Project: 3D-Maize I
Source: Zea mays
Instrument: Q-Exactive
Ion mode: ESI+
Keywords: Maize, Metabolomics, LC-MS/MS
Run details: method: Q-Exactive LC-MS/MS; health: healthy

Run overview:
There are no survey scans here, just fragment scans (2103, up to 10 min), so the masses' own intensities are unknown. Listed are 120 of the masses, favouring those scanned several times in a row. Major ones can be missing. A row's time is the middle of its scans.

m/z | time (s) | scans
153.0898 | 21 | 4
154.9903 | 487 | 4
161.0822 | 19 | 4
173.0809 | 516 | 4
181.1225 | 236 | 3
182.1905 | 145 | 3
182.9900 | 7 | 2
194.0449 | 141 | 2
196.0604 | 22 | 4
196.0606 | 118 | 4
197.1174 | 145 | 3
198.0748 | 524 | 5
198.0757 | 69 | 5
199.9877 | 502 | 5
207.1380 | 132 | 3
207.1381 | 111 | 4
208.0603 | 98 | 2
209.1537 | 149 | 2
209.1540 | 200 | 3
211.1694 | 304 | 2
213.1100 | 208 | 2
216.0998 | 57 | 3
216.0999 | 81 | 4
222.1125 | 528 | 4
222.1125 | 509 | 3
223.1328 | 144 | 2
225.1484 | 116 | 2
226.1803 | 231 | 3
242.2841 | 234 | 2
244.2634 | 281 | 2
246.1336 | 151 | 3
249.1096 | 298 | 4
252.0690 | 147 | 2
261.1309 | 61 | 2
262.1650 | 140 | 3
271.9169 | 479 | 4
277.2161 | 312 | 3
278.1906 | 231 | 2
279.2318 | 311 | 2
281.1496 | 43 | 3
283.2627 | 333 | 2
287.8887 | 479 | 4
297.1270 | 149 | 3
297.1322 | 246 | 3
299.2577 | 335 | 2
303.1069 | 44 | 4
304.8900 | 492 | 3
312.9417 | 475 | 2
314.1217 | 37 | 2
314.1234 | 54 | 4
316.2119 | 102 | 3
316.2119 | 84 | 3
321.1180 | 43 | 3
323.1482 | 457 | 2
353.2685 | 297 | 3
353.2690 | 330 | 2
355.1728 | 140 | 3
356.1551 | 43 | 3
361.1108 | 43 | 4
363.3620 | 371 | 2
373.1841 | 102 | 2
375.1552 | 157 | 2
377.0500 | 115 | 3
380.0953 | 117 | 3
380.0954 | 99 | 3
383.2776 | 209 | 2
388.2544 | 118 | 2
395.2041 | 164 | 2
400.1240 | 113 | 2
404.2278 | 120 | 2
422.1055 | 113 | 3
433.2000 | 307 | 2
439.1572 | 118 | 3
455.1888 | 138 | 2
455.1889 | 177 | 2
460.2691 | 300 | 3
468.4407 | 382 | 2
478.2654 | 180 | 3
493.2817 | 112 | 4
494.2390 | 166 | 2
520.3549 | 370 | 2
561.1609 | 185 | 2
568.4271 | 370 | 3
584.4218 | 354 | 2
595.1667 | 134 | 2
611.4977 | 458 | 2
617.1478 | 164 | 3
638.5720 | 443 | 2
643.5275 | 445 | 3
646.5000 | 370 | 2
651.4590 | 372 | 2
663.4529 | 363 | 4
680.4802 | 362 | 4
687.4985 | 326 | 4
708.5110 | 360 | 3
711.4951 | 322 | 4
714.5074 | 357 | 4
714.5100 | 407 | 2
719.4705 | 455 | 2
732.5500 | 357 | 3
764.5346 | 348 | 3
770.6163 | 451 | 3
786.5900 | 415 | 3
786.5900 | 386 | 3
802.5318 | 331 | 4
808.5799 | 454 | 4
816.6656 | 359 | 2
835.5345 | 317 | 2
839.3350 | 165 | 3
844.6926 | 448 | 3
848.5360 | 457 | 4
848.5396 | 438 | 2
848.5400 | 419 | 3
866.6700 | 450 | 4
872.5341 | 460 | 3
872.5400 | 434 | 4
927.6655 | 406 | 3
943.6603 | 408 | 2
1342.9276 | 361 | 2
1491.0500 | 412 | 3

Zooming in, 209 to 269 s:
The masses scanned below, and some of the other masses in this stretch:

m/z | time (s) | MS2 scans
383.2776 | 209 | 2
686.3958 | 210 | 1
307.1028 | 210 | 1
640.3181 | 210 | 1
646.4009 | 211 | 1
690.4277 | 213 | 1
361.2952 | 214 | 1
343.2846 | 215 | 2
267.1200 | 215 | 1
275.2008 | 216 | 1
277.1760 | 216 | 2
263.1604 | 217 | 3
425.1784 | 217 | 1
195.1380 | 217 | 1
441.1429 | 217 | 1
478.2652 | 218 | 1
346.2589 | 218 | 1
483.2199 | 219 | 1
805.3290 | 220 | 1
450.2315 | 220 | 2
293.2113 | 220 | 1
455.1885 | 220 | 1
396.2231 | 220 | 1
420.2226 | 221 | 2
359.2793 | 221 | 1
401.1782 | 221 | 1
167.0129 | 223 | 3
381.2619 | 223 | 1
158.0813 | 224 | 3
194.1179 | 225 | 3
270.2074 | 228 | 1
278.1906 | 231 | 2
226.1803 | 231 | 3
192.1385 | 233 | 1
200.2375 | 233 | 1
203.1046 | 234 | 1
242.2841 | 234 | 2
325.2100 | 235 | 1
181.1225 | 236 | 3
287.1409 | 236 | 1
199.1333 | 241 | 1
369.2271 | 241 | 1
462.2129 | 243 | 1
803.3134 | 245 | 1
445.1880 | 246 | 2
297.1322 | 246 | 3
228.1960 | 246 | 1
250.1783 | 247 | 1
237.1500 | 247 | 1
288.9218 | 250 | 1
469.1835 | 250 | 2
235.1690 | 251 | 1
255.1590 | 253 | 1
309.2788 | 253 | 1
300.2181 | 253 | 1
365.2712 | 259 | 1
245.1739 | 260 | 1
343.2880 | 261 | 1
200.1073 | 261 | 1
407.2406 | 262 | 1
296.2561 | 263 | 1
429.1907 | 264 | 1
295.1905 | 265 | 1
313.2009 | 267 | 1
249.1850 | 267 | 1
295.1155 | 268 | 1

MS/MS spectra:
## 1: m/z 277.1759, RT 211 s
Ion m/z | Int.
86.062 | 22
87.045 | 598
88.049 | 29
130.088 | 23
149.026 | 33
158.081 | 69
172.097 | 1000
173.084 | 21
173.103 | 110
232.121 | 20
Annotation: Tentative composition C12H25N2O5+.
Annotated peaks: m/z 87.045 C4H7O2+ | m/z 158.081 C7H12NO3+ | m/z 172.097 C8H14NO3+

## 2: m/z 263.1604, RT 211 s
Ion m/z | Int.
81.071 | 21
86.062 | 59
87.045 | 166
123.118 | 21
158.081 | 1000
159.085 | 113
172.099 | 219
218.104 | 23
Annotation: Tentative composition C11H23N2O5+.
Candidates, with the chance of each: NCCOCCOCCNC(=O)CCCC(=O)O as [M+H]+ 0.06 | 2-(butanoylamino)-5-ethoxy-5-oxopentanoic acid, CCCC(=O)NC(CCC(=O)OCC)C(=O)O as [M+NH4]+ 0.06 | none of these 0.88
Annotated peaks: m/z 87.045 C4H7O2+ | m/z 158.081 C7H12NO3+ | m/z 172.099 C11H12N2+•

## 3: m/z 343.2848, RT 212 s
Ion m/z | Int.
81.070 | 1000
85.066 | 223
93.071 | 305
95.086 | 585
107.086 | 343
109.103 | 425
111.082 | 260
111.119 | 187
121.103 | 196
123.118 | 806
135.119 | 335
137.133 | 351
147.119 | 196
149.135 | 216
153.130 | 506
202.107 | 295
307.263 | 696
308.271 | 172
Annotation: Tentative composition C20H39O4+. Another ion of the same compound would help confirm this.
Annotated peaks: m/z 81.070 C6H9+ | m/z 85.066 C5H9O+ | m/z 95.086 C7H11+ | m/z 107.086 C8H11+ | m/z 121.103 C9H13+ | m/z 137.133 C10H17+ | m/z 307.263 C20H35O2+

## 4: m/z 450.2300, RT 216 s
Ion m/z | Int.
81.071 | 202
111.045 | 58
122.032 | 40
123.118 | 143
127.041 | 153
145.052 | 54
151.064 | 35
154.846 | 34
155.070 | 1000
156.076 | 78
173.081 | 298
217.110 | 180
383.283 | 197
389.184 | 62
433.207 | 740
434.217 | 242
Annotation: Fragments with one fitting formula: 145.052 C7H5N4+, 111.045 C6H7O2+.

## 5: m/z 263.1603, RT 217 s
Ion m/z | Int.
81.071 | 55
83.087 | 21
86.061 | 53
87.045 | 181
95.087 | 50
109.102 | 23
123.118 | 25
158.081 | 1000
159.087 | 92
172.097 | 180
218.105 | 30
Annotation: Tentative composition C11H23N2O5+.
Candidates, with the chance of each: NCCOCCOCCNC(=O)CCCC(=O)O as [M+H]+ 0.06 | 2-(butanoylamino)-5-ethoxy-5-oxopentanoic acid, CCCC(=O)NC(CCC(=O)OCC)C(=O)O as [M+NH4]+ 0.06 | none of these 0.88
Annotated peaks: m/z 86.061 C4H8NO+ | m/z 87.045 C4H7O2+ | m/z 95.087 C7H11+ | m/z 158.081 C7H12NO3+ | m/z 172.097 C8H14NO3+

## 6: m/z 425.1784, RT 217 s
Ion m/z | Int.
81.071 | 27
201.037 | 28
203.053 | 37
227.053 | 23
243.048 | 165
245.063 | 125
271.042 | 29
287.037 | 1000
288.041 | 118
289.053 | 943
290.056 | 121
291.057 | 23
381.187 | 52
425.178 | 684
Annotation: Likely formula C19H30O9 ([M+Na]+, ion C19H30NaO9+).

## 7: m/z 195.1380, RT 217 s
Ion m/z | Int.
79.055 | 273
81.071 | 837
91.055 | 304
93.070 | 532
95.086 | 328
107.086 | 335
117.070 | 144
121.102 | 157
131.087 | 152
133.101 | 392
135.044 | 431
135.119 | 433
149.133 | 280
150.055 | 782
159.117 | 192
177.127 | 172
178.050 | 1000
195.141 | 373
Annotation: Composition C12H19O2+; not identified further.
Annotated peaks: m/z 79.055 C6H7+ | m/z 81.071 C6H9+ | m/z 91.055 C7H7+ | m/z 93.070 C7H9+ | m/z 95.086 C7H11+ | m/z 107.086 C8H11+ | m/z 117.070 C9H9+ | m/z 121.102 C9H13+ | m/z 133.101 C10H13+ | m/z 149.133 C11H17+ | m/z 159.117 C12H15+ | m/z 177.127 C12H17O+ | m/z 195.141 C12H19O2+ (precursor)

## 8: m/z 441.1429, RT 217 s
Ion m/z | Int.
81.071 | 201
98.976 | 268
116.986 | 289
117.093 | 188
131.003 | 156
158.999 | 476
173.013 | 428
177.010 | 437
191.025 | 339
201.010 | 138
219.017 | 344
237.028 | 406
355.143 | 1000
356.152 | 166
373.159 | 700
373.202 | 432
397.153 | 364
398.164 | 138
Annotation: Mass differences fit CO2 to 397.153, C3H2O3 to 355.143.

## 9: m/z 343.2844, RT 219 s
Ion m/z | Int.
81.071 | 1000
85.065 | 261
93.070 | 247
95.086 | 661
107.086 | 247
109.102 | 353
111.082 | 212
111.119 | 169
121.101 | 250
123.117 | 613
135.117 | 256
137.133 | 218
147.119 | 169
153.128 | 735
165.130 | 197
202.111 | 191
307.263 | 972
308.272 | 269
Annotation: Likely formula C20H38O4 ([M+H]+, ion C20H39O4+).
Annotated peaks: m/z 81.071 C6H9+ | m/z 85.065 C5H9O+ | m/z 93.070 C7H9+ | m/z 95.086 C7H11+ | m/z 107.086 C8H11+ | m/z 109.102 C8H13+ | m/z 121.101 C9H13+ | m/z 123.117 C9H15+ | m/z 135.117 C10H15+ | m/z 137.133 C10H17+ | m/z 153.128 C10H17O+

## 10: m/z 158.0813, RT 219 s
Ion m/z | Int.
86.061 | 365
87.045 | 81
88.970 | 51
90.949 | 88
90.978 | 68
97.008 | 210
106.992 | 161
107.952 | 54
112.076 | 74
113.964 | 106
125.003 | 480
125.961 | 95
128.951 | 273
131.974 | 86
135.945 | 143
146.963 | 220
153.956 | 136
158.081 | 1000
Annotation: Composition C7H12NO3+; not identified further. Another ion of the same compound would help confirm this. Much of the strong signal is not assigned to this ion.

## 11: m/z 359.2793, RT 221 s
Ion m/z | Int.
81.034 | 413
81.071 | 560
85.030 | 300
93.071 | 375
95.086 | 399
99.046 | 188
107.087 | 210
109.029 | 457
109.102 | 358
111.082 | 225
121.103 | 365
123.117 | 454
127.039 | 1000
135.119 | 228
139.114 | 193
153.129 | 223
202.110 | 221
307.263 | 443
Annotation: Likely formula C20H38O5 ([M+H]+, ion C20H39O5+).
Annotated peaks: m/z 81.034 C5H5O+ | m/z 81.071 C6H9+ | m/z 95.086 C7H11+ | m/z 109.029 C6H5O2+ | m/z 109.102 C8H13+ | m/z 123.117 C9H15+ | m/z 127.039 C6H7O3+

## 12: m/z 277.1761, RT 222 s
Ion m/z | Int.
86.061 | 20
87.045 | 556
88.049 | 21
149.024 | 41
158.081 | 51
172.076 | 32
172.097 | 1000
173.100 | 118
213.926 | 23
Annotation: Tentative composition C12H25N2O5+.
Annotated peaks: m/z 87.045 C4H7O2+ | m/z 149.024 C8H5O3+ | m/z 158.081 C7H12NO3+ | m/z 172.097 C8H14NO3+

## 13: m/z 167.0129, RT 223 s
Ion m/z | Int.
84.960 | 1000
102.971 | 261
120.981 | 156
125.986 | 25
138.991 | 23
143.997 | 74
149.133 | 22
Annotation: Reads as inorganic or metal-containing ion.

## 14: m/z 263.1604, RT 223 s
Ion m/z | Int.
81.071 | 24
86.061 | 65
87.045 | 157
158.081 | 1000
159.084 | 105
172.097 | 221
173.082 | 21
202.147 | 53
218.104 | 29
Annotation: Tentative composition C11H23N2O5+. This scan alone may not settle the call.
Annotated peaks: m/z 87.045 C4H7O2+ | m/z 158.081 C7H12NO3+ | m/z 172.097 C8H14NO3+

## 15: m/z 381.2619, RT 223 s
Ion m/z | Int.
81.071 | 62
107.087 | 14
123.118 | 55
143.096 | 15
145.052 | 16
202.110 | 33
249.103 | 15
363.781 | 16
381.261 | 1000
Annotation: Elutes with scan 11, and together they fit one molecule, C20H38O5, as [M+H]+ there and [M+Na]+ here. That would make the ion C20H38NaO5+.

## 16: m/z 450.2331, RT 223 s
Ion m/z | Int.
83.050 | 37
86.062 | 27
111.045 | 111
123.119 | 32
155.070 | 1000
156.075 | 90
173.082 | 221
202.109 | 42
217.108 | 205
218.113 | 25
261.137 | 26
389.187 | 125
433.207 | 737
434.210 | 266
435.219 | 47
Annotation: Likely 1,4,7,14,17,20-hexaoxacyclohexacosane-8,13,21,26-tetrone, O=C1CCCCC(=O)OCCOCCOC(=O)CCCCC(=O)OCCOCCO1 (C20H32O10, [M+NH4]+). Class: Carboxylic acids and derivatives.
Candidates for C20H32O10 [M+NH4]+, with the chance of each: 1,4,7,14,17,20-hexaoxacyclohexacosane-8,13,21,26-tetrone, O=C1CCCCC(=O)OCCOCCOC(=O)CCCCC(=O)OCCOCCO1 0.73 | none of these 0.27
Annotated peaks: m/z 111.045 C6H7O2+ | m/z 155.070 C8H11O3+ | m/z 173.082 C8H13O4+ | m/z 217.108 C10H17O5+ | m/z 433.207 C20H33O10+

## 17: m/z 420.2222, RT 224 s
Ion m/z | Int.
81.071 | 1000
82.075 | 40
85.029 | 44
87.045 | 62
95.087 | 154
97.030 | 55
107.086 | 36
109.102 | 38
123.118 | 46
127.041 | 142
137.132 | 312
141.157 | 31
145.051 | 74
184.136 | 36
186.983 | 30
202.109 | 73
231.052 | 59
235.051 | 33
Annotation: Comes out with scan 6, and the two masses fit one molecule, C19H30O9, as [M+Na]+ there and [M+NH4]+ here. That would make the ion C19H34NO9+.
Annotated peaks: m/z 81.071 C6H9+ | m/z 85.029 C4H5O2+ | m/z 87.045 C4H7O2+ | m/z 123.118 C9H15+ | m/z 137.132 C10H17+ | m/z 145.051 C6H9O4+

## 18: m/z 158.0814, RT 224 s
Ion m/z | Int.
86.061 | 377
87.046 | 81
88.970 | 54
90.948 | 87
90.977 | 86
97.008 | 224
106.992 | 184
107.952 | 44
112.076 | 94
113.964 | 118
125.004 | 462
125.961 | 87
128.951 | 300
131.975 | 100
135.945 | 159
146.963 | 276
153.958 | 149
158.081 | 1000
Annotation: Composition C7H12NO3+; not identified further. Another ion of the same compound would help confirm this. Much of the strong signal is not assigned to this ion.

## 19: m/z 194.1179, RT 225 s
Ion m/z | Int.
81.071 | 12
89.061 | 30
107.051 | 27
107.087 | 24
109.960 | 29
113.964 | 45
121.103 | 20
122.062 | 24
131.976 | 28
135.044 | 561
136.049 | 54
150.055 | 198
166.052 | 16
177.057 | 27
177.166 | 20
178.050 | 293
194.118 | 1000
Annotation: Likely formula C11H15NO2 ([M+H]+, ion C11H16NO2+).
Annotated peaks: m/z 135.044 C8H7O2+ | m/z 150.055 C8H8NO2+ | m/z 194.118 C11H16NO2+ (precursor)

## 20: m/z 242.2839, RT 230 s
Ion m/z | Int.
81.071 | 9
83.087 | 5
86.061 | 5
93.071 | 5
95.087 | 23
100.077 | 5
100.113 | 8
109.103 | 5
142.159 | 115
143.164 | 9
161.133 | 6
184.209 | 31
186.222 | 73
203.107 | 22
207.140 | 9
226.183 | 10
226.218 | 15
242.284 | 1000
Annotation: Composition C16H36N+; not identified further. This scan alone may not settle the call.
Annotated peaks: m/z 100.113 C6H14N+ | m/z 142.159 C9H20N+ | m/z 186.222 C12H28N+ | m/z 242.284 C16H36N+ (precursor)

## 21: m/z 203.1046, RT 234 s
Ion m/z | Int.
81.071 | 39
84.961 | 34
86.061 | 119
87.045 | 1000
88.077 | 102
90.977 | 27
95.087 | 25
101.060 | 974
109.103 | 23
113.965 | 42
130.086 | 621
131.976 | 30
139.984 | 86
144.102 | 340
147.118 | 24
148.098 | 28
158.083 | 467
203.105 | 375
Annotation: Likely formula C11H16O2 ([M+Na]+, ion C11H16NaO2+). Another ion of the same compound would help confirm this.
Annotated peaks: m/z 87.045 C4H7O2+ | m/z 101.060 C5H9O2+ | m/z 203.105 C11H16NaO2+ (precursor)

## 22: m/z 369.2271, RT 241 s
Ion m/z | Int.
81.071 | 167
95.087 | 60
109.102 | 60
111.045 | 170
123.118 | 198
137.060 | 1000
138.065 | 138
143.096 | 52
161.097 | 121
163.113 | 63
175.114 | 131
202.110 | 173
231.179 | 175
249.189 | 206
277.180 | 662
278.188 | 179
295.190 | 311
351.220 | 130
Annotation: Fragments with one fitting formula: 95.087 C7H11+.

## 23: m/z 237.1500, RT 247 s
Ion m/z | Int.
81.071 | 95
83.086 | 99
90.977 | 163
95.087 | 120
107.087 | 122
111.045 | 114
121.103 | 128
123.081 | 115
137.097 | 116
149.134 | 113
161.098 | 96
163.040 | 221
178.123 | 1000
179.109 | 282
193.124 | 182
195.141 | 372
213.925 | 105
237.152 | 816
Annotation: Mass differences fit C2H2O to 195.141. Fragments with one fitting formula: 149.134 C11H17+, 137.097 C9H13O+, 123.081 C8H11O+, 83.086 C6H11+.

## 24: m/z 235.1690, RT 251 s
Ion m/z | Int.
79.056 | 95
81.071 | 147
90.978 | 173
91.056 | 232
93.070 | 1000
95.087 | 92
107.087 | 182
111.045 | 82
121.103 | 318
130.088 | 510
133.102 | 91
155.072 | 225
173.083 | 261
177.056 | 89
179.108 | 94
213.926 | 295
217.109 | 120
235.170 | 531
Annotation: Likely formula C15H22O2 ([M+H]+, ion C15H23O2+).

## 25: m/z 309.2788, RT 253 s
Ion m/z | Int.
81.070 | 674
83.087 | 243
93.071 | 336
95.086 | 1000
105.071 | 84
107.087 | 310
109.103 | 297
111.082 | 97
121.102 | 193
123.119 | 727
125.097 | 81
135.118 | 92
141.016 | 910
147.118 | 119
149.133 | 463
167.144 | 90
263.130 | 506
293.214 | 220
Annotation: Likely formula C20H36O2 ([M+H]+, ion C20H37O2+).

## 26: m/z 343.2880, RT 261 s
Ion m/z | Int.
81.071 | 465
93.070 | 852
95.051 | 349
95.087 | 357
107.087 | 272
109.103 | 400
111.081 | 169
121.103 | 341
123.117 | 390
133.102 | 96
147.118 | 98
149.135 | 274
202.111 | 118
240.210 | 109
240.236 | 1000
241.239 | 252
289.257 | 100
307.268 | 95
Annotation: Fragments with one fitting formula: 133.102 C10H13+, 123.117 C9H15+, 111.081 C7H11O+, 93.070 C7H9+, 81.071 C6H9+.

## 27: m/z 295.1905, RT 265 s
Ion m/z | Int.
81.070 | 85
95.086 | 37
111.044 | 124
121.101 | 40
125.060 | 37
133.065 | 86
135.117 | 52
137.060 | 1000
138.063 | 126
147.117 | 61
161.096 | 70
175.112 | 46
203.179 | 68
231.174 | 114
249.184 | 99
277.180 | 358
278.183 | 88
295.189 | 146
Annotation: Likely formula C17H26O4 ([M+H]+, ion C17H27O4+).
Annotated peaks: m/z 81.070 C6H9+ | m/z 111.044 C6H7O2+ | m/z 121.101 C9H13+ | m/z 133.065 C9H9O+ | m/z 135.117 C10H15+ | m/z 137.060 C8H9O2+ | m/z 147.117 C11H15+ | m/z 161.096 C11H13O+ | m/z 175.112 C12H15O+ | m/z 203.179 C15H23+ | m/z 231.174 C16H23O+ | m/z 295.189 C17H27O4+ (precursor)

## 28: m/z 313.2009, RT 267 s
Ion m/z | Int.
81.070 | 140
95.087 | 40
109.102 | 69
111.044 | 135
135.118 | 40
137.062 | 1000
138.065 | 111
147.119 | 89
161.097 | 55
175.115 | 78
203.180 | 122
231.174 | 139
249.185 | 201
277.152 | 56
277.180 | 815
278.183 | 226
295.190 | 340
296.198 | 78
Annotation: Likely formula C17H28O5 ([M+H]+, ion C17H29O5+).

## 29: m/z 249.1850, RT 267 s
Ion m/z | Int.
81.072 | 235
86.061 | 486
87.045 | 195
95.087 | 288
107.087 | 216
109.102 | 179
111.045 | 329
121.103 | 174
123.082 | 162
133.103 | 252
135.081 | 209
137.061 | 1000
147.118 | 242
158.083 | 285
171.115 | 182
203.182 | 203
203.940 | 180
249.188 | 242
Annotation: Tentative composition C16H25O2+.

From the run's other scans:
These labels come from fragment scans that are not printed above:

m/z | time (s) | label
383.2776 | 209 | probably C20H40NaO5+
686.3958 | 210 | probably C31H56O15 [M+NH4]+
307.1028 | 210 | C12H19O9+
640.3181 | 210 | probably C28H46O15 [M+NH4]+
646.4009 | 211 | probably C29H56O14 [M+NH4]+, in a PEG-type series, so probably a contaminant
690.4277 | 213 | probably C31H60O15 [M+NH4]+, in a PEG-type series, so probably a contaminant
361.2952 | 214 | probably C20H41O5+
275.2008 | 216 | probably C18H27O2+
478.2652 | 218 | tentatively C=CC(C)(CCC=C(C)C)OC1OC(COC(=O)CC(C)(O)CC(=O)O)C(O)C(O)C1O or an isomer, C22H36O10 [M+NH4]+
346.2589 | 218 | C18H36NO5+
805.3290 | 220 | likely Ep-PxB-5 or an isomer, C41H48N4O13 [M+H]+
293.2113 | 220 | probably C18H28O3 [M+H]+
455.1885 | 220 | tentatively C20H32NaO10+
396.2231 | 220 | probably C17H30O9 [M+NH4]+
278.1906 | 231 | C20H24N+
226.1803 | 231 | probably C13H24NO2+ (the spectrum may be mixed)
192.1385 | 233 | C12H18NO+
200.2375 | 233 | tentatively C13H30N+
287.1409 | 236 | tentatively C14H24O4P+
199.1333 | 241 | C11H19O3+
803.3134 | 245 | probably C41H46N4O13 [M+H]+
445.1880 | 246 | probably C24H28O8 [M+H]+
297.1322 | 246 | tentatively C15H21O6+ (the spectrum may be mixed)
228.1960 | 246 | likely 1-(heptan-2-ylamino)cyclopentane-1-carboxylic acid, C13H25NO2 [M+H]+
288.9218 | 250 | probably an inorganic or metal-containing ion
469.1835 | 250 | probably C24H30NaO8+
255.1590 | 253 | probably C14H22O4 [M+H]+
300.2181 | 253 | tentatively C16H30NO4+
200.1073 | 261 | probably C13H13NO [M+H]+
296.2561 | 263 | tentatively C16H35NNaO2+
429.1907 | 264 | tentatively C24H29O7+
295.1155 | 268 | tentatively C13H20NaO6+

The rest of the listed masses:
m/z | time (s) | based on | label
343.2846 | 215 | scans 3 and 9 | probably C20H38O4 [M+H]+
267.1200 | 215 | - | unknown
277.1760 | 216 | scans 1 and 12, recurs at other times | tentatively C12H25N2O5+ (perhaps background, or a peak's tail)
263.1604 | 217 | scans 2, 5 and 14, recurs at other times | tentatively C11H23N2O5+ (perhaps background, or a peak's tail)
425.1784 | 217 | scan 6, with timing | probably [M+Na]+ of the molecule that gives 420.2226 (C19H30O9)
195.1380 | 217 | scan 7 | C12H19O2+
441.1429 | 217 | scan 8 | unknown
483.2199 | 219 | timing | probably [M+Na]+ of the molecule that gives 478.2652 (C22H36O10)
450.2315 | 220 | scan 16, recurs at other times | likely 1,4,7,14,17,20-hexaoxacyclohexacosane-8,13,21,26-tetrone, C20H32O10 [M+NH4]+, usually a lab contaminant (perhaps background, or a peak's tail)
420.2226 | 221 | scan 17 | probably C19H30O9 [M+NH4]+
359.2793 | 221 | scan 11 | probably C20H38O5 [M+H]+
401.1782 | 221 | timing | probably [M+Na]+ of the molecule that gives 396.2231 (C17H30O9)
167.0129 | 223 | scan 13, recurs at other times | probably an inorganic or metal-containing ion (perhaps background, or a peak's tail)
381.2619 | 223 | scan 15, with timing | probably [M+Na]+ of the molecule that gives 359.2793 (C20H38O5)
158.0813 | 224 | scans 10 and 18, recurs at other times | probably C7H12NO3+ (the spectrum may be mixed) (perhaps background, or a peak's tail)
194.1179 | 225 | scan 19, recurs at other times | probably C11H15NO2 [M+H]+ (perhaps background, or a peak's tail)
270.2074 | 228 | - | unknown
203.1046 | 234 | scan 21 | probably C11H16O2 [M+Na]+
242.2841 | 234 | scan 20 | probably C16H36N+
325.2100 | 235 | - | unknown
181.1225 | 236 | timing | probably [M+H]+ of the molecule that gives 203.1046 (C11H16O2)
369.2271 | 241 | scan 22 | unknown
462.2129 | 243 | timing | probably [M+NH4]+ of the molecule that gives 445.1880 (C24H28O8)
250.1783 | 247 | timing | probably [M+Na]+ of the molecule that gives 228.1960 (C13H25NO2)
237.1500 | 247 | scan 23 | unknown
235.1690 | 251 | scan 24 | probably C15H22O2 [M+H]+
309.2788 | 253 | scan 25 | probably C20H36O2 [M+H]+
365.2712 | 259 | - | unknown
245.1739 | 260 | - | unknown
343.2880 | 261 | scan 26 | unknown
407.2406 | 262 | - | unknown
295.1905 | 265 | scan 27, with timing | probably [M+H-H2O]+ of the molecule that gives 313.2009 (C17H28O5)
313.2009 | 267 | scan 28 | probably C17H28O5 [M+H]+
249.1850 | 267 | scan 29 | tentatively C16H25O2+

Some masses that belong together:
- At 218 s, 2 masses probably come from one molecule, tentatively C=CC(C)(CCC=C(C)C)OC1OC(COC(=O)CC(C)(O)CC(=O)O)C(O)C(O)C1O or an isomer (C22H36O10): 478.2652 [M+NH4]+ and 483.2199 [M+Na]+.
- At 220 s, 2 masses probably come from one molecule, C17H30O9: 396.2231 [M+NH4]+ and 401.1782 [M+Na]+.
- At 221 s, 2 masses probably come from one molecule, C19H30O9: 420.2226 [M+NH4]+ and 425.1784 [M+Na]+.
- At 221 s, 2 masses probably come from one molecule, C20H38O5: 359.2793 [M+H]+ and 381.2619 [M+Na]+.
- At 234 s, 2 masses probably come from one molecule, C11H16O2: 203.1046 [M+Na]+ and 181.1225 [M+H]+.
- At 246 s, 2 masses probably come from one molecule, C24H28O8: 445.1880 [M+H]+ and 462.2129 [M+NH4]+.
- At 246 s, 2 masses probably come from one molecule, likely 1-(heptan-2-ylamino)cyclopentane-1-carboxylic acid (C13H25NO2): 228.1960 [M+H]+ and 250.1783 [M+Na]+.
- At 267 s, 2 masses probably come from one molecule, C17H28O5: 313.2009 [M+H]+ and 295.1905 [M+H-H2O]+.